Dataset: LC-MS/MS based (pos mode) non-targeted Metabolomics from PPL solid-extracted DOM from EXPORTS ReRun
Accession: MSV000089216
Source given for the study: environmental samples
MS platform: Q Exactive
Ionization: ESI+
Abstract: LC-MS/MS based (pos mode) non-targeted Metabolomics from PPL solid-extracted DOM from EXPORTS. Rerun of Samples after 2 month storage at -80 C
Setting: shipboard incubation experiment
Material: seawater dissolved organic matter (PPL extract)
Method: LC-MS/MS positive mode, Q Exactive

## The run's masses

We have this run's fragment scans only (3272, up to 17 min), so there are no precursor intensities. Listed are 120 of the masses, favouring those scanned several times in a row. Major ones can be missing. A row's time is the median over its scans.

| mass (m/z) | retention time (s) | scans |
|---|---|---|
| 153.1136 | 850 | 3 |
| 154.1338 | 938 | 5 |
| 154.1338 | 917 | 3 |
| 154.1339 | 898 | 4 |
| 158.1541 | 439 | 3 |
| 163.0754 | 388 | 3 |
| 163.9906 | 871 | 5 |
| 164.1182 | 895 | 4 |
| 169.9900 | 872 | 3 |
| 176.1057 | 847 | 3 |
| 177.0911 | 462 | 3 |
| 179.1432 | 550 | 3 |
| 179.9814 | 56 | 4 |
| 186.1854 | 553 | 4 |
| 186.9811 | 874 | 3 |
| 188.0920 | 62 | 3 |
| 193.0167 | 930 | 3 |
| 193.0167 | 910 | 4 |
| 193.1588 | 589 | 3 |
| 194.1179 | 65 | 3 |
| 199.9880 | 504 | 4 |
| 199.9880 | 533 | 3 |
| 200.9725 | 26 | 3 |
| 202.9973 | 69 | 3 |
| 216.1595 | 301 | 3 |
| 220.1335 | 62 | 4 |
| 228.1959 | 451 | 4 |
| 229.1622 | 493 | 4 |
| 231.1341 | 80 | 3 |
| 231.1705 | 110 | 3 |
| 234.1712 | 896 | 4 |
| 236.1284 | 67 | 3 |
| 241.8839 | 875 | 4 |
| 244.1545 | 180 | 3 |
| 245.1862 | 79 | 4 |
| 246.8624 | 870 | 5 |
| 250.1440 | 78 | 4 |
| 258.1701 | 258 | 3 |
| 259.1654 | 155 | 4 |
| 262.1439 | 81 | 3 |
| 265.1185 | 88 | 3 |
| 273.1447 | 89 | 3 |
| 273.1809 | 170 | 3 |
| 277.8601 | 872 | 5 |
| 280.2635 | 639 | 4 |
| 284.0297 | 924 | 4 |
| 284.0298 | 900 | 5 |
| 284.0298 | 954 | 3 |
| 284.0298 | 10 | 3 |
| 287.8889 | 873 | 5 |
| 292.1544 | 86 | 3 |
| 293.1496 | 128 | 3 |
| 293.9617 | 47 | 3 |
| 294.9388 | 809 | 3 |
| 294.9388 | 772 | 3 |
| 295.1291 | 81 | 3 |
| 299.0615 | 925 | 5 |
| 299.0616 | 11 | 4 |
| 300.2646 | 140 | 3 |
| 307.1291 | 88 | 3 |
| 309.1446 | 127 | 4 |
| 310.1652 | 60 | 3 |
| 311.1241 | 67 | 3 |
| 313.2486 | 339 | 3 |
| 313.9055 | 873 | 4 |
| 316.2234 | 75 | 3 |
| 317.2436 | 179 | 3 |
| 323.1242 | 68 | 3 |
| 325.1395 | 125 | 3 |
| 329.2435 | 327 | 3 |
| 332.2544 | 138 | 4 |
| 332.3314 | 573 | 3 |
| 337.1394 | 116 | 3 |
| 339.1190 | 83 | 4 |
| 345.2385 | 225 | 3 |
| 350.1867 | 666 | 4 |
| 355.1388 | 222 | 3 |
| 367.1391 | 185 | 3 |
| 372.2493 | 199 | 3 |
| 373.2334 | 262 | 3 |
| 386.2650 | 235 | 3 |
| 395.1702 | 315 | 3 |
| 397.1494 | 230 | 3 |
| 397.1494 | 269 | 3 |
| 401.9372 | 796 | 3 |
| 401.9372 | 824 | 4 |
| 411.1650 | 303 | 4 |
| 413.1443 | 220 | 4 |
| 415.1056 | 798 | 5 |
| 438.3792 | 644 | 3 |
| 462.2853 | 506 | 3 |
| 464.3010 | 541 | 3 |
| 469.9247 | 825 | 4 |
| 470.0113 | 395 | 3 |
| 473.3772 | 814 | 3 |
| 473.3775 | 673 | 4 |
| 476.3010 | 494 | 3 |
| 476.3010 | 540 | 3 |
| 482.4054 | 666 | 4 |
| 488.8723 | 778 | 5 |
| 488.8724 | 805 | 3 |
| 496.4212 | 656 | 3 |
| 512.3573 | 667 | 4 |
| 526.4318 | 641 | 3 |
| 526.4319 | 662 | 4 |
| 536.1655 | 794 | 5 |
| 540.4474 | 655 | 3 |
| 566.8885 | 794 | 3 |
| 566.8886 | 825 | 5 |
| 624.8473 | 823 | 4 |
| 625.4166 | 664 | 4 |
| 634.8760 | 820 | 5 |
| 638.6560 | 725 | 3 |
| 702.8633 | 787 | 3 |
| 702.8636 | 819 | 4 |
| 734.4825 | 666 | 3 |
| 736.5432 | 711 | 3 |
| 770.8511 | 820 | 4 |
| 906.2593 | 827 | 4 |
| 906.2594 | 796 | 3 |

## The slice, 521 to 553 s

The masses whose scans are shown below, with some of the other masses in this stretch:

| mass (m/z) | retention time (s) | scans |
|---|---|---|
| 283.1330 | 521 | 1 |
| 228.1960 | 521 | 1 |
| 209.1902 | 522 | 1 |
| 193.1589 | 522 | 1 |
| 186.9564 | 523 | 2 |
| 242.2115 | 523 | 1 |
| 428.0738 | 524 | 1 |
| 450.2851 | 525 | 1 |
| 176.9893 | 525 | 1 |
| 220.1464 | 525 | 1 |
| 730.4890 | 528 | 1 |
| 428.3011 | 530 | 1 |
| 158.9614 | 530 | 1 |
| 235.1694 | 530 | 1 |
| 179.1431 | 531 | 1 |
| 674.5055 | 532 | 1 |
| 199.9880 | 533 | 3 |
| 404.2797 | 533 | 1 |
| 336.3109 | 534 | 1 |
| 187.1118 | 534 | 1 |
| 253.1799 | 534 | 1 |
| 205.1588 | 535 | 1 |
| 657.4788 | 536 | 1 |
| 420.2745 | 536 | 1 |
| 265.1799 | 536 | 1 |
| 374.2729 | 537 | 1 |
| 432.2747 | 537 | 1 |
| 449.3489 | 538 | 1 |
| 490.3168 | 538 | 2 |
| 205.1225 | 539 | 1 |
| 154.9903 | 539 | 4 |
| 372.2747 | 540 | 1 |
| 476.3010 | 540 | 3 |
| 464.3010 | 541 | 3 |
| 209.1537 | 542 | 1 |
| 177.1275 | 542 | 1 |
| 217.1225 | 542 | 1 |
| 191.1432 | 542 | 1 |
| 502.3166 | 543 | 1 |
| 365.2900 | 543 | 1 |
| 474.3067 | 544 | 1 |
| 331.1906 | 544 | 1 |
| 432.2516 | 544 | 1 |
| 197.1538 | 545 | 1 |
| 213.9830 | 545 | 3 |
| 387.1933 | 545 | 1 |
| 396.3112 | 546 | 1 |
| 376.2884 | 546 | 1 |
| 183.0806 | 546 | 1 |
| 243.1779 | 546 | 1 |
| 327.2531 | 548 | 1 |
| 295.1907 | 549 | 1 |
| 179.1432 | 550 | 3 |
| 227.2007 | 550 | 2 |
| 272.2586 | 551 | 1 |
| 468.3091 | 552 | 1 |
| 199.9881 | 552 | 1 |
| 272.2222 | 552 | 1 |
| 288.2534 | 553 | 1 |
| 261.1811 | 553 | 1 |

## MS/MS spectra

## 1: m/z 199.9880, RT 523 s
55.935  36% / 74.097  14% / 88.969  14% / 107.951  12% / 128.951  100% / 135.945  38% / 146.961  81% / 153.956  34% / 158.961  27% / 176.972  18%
Likely inorganic or metal-containing ion. (p = 0.80)

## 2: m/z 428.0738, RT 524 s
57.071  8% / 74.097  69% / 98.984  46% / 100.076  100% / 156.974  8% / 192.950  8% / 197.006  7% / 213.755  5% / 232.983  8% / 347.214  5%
Small ions: 100.076 C5H10NO+, 74.097 C4H12N+.

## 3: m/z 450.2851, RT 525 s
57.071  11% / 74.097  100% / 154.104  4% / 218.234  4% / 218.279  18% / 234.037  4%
Tentative composition C25H40NO6+. This scan alone may not settle the call. (p = 0.70).
Peak formulas, by exact mass:
- 57.071: C4H9+
- 74.097: C4H12N+

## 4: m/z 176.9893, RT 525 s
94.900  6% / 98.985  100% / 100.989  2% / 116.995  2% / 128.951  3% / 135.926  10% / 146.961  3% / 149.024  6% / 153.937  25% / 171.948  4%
Likely inorganic or metal-containing ion. (p = 0.80)

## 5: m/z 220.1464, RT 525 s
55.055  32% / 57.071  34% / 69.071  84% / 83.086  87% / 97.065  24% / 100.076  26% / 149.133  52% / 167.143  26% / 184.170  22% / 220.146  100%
Precursor loses HCl to 184.170. Small ions: 167.143 C11H19O+, 149.133 C11H17+, 100.076 C5H10NO+, 97.065 C6H9O+, 83.086 C6H11+, 69.071 C5H9+.

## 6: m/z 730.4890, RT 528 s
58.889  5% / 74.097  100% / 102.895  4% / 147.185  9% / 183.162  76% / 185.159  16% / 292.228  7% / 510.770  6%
Small ions: 74.097 C4H12N+. Candidate ion formulas, none certain: C42H68NO9+ 0.43.

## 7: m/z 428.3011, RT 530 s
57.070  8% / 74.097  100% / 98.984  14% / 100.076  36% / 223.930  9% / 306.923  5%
Tentative composition C23H42NO6+. This scan alone may not settle the call. (p = 0.90).
Peak formulas, by exact mass:
- 57.070: C4H9+
- 74.097: C4H12N+
- 100.076: C5H10NO+

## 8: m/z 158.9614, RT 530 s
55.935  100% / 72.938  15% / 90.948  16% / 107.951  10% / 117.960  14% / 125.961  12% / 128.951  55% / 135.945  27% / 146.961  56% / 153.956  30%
Likely salt cluster ion. (p = 0.80)

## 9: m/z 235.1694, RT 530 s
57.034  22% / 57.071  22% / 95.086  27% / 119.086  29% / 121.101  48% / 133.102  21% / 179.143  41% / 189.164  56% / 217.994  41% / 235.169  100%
Likely formula C15H22O2 ([M+H]+, ion C15H23O2+). (p = 0.82).
Peak formulas, by exact mass:
- 57.034: C3H5O+
- 57.071: C4H9+
- 95.086: C7H11+
- 119.086: C9H11+
- 121.101: C9H13+
- 133.102: C10H13+
- 179.143: C12H19O+ loss of C3H4O
- 189.164: C14H21+ loss of CH2O2
- 235.169: C15H23O2+ (precursor)

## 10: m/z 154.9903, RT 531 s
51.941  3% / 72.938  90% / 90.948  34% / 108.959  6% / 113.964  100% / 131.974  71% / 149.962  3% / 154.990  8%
Likely inorganic or metal-containing ion. (p = 0.80)

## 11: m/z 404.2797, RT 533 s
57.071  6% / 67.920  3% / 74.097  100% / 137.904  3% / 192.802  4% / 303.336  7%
Tentative composition C24H38NO4+. This ion alone may not settle the call. (p = 0.82).
Peak formulas, by exact mass:
- 57.071: C4H9+
- 74.097: C4H12N+

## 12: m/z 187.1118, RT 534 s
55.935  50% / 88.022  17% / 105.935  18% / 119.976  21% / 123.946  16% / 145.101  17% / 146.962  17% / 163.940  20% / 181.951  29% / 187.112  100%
Composition C13H15O+; not identified further. This ion alone may not settle the call. Some main peaks are unassigned, so the spectrum may be mixed.

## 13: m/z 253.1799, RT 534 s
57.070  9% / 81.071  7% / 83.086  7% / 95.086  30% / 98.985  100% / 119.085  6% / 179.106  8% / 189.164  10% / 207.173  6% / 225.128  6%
Likely formula C15H24O3 ([M+H]+, ion C15H25O3+). Some main peaks are unassigned, so the spectrum may be mixed.

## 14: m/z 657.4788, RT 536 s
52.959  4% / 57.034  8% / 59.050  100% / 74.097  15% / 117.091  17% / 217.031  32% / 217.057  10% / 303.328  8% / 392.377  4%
Likely PPG (11), CC(O)COC(C)COC(C)COC(C)COC(C)COC(C)COC(C)COC(C)COC(C)COC(C)COC(C)CO (C33H68O12, [M+H]+). This scan alone may not settle the call. (p = 0.86).
Chance of each structure for C33H68O12 [M+H]+:
- 86% PPG (11), CC(O)COC(C)COC(C)COC(C)COC(C)COC(C)COC(C)COC(C)COC(C)COC(C)COC(C)CO
- 14% not listed
Peak formulas, by exact mass:
- 57.034: C3H5O+
- 59.050: C3H7O+
- 117.091: C6H13O2+

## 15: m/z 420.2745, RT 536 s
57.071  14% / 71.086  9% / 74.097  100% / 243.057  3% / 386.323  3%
Tentative composition C24H38NO5+. This scan alone may not settle the call. (p = 0.78).
Peak formulas, by exact mass:
- 57.071: C4H9+
- 71.086: C5H11+
- 74.097: C4H12N+

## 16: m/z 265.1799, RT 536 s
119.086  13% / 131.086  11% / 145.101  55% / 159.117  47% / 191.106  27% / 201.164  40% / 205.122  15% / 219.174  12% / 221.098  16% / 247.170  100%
Likely formula C16H24O3 ([M+H]+, ion C16H25O3+). (p = 0.88).
Peak formulas, by exact mass:
- 119.086: C9H11+
- 131.086: C10H11+
- 145.101: C11H13+
- 159.117: C12H15+
- 191.106: C12H15O2+ loss of C4H10O
- 201.164: C15H21+ loss of CH2O2 + H2O
- 205.122: C13H17O2+ loss of C3H8O
- 247.170: C16H23O2+ loss of H2O

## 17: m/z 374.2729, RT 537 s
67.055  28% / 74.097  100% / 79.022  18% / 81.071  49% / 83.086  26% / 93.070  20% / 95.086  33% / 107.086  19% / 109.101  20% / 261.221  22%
Small ions: 109.101 C8H13+, 107.086 C8H11+, 95.086 C7H11+, 93.070 C7H9+, 83.086 C6H11+, 81.071 C6H9+, 74.097 C4H12N+. Candidate ion formulas, none certain: C20H40NO3S+ 0.47.

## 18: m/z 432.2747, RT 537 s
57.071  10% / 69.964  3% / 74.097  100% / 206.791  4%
Tentative composition C25H38NO5+. This ion alone may not settle the call. (p = 0.59).
Peak formulas, by exact mass:
- 57.071: C4H9+
- 74.097: C4H12N+

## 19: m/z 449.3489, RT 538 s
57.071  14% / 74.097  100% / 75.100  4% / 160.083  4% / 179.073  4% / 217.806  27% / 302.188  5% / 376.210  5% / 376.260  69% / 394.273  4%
Small ions: 74.097 C4H12N+. Candidate ion formulas, none certain: C25H45N4O3+ 0.24.

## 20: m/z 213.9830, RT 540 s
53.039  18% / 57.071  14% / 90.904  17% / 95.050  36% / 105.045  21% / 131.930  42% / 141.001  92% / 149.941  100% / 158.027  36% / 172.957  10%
Likely inorganic or metal-containing ion. This scan alone may not settle the call. (p = 0.78)

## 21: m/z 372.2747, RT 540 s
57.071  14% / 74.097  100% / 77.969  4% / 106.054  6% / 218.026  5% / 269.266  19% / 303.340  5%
Tentative composition C20H38NO5+. (p = 0.77).
Peak formulas, by exact mass:
- 57.071: C4H9+
- 74.097: C4H12N+

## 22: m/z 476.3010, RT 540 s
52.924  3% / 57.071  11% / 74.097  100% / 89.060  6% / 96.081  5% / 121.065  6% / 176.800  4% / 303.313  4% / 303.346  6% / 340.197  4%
Tentative composition C27H42NO6+. This scan alone may not settle the call. (p = 0.77).
Peak formulas, by exact mass:
- 57.071: C4H9+
- 121.065: C8H9O+

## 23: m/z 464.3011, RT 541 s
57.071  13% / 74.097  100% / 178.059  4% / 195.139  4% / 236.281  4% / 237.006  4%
Tentative composition C26H42NO6+. This scan alone may not settle the call. (p = 0.86).
Peak formulas, by exact mass:
- 57.071: C4H9+

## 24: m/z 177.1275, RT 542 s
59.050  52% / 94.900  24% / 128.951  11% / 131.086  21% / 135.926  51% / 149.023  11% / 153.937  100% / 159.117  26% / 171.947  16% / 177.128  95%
Composition C12H17O+; not identified further. Some main peaks are unassigned, so the spectrum may be mixed.

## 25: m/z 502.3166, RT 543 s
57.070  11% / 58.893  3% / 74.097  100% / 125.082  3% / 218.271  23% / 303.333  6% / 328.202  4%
Small ions: 74.097 C4H12N+, 57.070 C4H9+. Candidate ion formulas, none certain: C29H44NO6+ 0.45.

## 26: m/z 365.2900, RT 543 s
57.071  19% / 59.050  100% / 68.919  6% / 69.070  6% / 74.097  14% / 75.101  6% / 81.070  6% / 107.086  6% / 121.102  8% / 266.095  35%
Likely formula C19H40O6 ([M+H]+, ion C19H41O6+). (p = 0.75). Likely class: Organooxygen compounds.
Chance of each structure for C19H40O6 [M+H]+:
- 18% 5,8,11,14-tetramethyl-4,7,10,13,16-pentaoxaicosan-2-ol, CCCCOCC(C)OCC(C)OCC(C)OCC(C)OCC(C)O
- 8% CCCCOC(C)COC(C)COC(C)COC(C)COC(C)CO
- 74% not listed
Peak formulas, by exact mass:
- 57.071: C4H9+
- 59.050: C3H7O+
- 69.070: C5H9+
- 81.070: C6H9+
- 107.086: C8H11+
- 121.102: C9H13+

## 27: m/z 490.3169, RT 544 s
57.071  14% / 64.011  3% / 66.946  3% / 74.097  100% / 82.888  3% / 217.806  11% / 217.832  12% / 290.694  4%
Tentative composition C28H44NO6+. This scan alone may not settle the call. (p = 0.76).
Peak formulas, by exact mass:
- 57.071: C4H9+
- 74.097: C4H12N+

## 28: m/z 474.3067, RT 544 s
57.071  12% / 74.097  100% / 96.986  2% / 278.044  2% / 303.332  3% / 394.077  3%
Small ions: 74.097 C4H12N+. Candidate ion formulas, none certain: C24H44NO8+ 0.38.

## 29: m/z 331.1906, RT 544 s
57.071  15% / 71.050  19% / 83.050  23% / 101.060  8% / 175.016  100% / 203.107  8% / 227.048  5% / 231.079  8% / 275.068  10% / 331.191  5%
Tentative composition C20H27O4+. Some main peaks are unassigned, so the spectrum may be mixed.

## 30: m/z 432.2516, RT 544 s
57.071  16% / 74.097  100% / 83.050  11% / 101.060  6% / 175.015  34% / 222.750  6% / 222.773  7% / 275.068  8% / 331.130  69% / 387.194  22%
Precursor loses C2H7N to 387.194. Small ions: 101.060 C5H9O2+, 83.050 C5H7O+, 74.097 C4H12N+.

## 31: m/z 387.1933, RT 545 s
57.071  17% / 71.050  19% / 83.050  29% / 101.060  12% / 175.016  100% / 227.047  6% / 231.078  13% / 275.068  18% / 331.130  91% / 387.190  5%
Tentative composition C21H27N2O5+. (p = 0.75).
Peak formulas, by exact mass:
- 57.071: C4H9+
- 71.050: C4H7O+
- 83.050: C5H7O+
- 101.060: C5H9O2+
- 227.047: C12H7N2O3+
- 275.068: C13H11N2O5+
- 331.130: C17H19N2O5+ loss of C4H8
- 387.190: C21H27N2O5+ (precursor)

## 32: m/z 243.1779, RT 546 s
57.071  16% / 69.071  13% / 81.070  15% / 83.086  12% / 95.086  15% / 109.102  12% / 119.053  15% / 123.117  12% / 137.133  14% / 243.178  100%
Small ions: 137.133 C10H17+, 123.117 C9H15+, 109.102 C8H13+, 95.086 C7H11+, 83.086 C6H11+, 81.070 C6H9+, 69.071 C5H9+.

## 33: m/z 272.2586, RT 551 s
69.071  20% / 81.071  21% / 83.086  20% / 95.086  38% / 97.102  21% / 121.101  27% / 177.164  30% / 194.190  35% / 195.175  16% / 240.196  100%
Tentative composition C16H34NO2+. (p = 0.89).
Peak formulas, by exact mass:
- 69.071: C5H9+
- 81.071: C6H9+
- 83.086: C6H11+
- 95.086: C7H11+
- 97.102: C7H13+
- 121.101: C9H13+
- 177.164: C13H21+
- 194.190: C13H24N+
- 195.175: C13H23O+

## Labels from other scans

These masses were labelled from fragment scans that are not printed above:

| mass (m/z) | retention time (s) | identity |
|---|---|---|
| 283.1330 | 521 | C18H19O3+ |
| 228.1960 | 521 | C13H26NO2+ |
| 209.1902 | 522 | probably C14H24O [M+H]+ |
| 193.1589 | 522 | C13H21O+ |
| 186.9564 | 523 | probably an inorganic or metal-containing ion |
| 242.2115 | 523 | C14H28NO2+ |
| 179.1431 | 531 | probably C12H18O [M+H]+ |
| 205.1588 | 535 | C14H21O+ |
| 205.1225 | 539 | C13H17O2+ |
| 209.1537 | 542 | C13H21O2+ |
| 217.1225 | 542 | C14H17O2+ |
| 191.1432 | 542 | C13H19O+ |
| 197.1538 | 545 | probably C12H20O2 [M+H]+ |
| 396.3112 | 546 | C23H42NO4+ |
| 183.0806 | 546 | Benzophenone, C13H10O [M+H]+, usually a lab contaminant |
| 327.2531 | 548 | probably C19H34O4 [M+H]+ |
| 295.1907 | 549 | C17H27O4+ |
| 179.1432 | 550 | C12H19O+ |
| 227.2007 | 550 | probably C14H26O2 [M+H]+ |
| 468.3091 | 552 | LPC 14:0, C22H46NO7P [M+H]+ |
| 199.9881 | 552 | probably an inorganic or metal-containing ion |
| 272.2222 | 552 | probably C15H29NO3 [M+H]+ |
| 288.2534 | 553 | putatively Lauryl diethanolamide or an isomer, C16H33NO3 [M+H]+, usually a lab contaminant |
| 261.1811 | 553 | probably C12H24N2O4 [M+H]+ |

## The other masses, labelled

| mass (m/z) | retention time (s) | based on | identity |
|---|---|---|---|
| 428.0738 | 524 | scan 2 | unknown |
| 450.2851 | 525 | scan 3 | tentatively C25H40NO6+ |
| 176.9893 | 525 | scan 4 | probably an inorganic or metal-containing ion |
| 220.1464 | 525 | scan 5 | unknown |
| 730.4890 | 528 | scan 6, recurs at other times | unknown (perhaps background, or a peak's tail) |
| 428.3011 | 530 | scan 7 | tentatively C23H42NO6+ |
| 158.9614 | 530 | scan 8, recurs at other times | probably a salt cluster ion (perhaps background, or a peak's tail) |
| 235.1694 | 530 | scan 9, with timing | probably [M+H-H2O]+ of the molecule that gives 253.1799 (C15H24O3) |
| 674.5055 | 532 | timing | probably [M+NH4]+ of the molecule that gives 657.4788 (likely PPG (11)), usually a lab contaminant |
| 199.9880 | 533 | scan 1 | probably an inorganic or metal-containing ion |
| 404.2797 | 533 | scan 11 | tentatively C24H38NO4+ |
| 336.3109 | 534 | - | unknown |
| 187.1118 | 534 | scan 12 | probably C13H15O+ (the spectrum may be mixed) |
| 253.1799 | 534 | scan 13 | probably C15H24O3 [M+H]+ (the spectrum may be mixed) |
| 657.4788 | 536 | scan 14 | likely PPG (11), C33H68O12 [M+H]+, usually a lab contaminant |
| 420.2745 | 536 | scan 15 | tentatively C24H38NO5+ |
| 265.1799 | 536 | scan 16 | probably C16H24O3 [M+H]+ |
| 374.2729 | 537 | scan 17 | unknown |
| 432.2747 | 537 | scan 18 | tentatively C25H38NO5+ |
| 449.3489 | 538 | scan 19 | unknown |
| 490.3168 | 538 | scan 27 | tentatively C28H44NO6+ |
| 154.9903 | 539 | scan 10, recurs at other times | probably an inorganic or metal-containing ion (perhaps background, or a peak's tail) |
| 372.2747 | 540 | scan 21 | tentatively C20H38NO5+ |
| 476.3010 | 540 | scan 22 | tentatively C27H42NO6+ |
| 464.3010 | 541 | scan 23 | tentatively C26H42NO6+ |
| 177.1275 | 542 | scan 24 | probably C12H17O+ (the spectrum may be mixed) |
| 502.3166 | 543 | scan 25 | unknown |
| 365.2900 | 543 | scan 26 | probably C19H40O6 [M+H]+ |
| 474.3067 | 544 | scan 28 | unknown |
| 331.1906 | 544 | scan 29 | tentatively C20H27O4+ (the spectrum may be mixed) |
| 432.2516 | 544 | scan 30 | unknown |
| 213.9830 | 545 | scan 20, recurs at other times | probably an inorganic or metal-containing ion (perhaps background, or a peak's tail) |
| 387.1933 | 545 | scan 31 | tentatively C21H27N2O5+ |
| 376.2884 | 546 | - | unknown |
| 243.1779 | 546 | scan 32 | unknown |
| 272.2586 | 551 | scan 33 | tentatively C16H34NO2+ |

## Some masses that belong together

- At 534 s, 2 masses probably come from one molecule, C15H24O3: 253.1799 [M+H]+ and 235.1694 [M+H-H2O]+.
- At 536 s, 2 masses probably come from one molecule, likely PPG (11) (C33H68O12), usually a lab contaminant: 657.4788 [M+H]+ and 674.5055 [M+NH4]+.